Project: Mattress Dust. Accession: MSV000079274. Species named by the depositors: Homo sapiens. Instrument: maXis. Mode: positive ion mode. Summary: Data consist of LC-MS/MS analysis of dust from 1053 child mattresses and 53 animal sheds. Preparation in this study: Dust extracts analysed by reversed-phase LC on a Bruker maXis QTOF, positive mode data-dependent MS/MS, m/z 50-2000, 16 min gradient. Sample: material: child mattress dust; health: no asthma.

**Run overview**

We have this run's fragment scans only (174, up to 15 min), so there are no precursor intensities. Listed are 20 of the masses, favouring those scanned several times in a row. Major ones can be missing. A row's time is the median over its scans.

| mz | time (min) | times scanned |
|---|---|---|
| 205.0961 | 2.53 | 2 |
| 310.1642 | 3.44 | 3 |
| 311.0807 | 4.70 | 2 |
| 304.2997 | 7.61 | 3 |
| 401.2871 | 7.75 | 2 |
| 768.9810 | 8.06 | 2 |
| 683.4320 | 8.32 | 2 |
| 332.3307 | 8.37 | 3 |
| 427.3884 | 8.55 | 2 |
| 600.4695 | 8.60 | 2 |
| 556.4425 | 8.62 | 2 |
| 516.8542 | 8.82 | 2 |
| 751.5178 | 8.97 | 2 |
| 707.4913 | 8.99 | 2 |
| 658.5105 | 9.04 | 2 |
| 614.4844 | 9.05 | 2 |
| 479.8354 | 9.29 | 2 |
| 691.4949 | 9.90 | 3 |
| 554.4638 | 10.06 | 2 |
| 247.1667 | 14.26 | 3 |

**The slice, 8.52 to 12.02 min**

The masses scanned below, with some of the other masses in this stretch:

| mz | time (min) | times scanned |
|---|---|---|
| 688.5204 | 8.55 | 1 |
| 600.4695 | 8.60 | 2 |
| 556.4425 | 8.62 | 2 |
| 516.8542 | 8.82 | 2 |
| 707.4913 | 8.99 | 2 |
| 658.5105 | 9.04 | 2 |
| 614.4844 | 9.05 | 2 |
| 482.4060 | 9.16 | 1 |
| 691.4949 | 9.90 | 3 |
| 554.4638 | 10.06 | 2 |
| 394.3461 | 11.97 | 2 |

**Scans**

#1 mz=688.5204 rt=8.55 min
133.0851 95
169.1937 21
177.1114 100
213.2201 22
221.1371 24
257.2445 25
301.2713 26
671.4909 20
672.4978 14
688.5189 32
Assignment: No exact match. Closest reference: Polidocanol, CCCCCCCCCCCCOCCOCCOCCOCCOCCOCCOCCOCCOCCO ([M+NH4]+ 600.4681), shifted by +88.0524 (+C4H8O2). Formula C34H70O12, [M+NH4]+. The scaffold is a hypothesis.

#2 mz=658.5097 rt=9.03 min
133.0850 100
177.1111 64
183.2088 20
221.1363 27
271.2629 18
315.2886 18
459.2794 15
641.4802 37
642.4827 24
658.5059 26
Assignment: Composition C33H72NO11+; not identified further. Estimated probability 0.99. Likely class: Organooxygen compounds.

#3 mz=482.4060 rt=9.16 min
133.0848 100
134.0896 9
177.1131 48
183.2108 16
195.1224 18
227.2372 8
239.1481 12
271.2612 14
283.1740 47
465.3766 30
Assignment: Ion C25H56NO7+, likely [M+NH4]+ of C25H52O7; structure open. Estimated probability 0.99. Likely class: Organooxygen compounds.
Possible structures for C25H52O7 [M+NH4]+ (probability):
CCCCCCCCCCCCCOCCOCCOCCOCCOCCOCCO 0.18
CC(C)CCCCCCCCCCOCCOCCOCCOCCOCCOCCO 0.13
something else 0.69

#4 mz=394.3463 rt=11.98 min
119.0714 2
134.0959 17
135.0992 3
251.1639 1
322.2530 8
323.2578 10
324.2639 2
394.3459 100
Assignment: [M+H]+ of C28H43N. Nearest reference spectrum DODPA, CC(C)(C)CC(C)(C)c1ccc(Nc2ccc(C(C)(C)CC(C)(C)C)cc2)cc1; the fit is partial, so an isomer is as likely.

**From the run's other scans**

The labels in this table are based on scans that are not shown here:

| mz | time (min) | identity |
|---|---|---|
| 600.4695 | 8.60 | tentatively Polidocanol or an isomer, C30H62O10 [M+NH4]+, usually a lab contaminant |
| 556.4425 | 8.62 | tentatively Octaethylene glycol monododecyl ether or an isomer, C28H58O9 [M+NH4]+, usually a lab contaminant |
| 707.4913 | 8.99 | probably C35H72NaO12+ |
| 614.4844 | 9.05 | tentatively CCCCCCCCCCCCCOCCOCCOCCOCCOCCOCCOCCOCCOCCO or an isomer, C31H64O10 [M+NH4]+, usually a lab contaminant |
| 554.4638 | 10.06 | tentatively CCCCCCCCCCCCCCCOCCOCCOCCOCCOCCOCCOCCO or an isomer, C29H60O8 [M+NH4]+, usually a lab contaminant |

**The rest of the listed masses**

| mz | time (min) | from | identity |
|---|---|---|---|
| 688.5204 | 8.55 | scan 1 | probably C34H70O12 [M+NH4]+ |
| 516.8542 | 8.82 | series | probably a PEG-type polymer or detergent, in a series 44.026 Da apart in neutral mass |
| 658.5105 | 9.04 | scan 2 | C33H72NO11+, in a PEG-type series, so probably a contaminant |
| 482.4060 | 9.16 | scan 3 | probably C25H52O7 [M+NH4]+, in a PEG-type series, so probably a contaminant |
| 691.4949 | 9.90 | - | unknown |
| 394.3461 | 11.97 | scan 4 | tentatively DODPA or an isomer, C28H43N [M+H]+, usually a lab contaminant |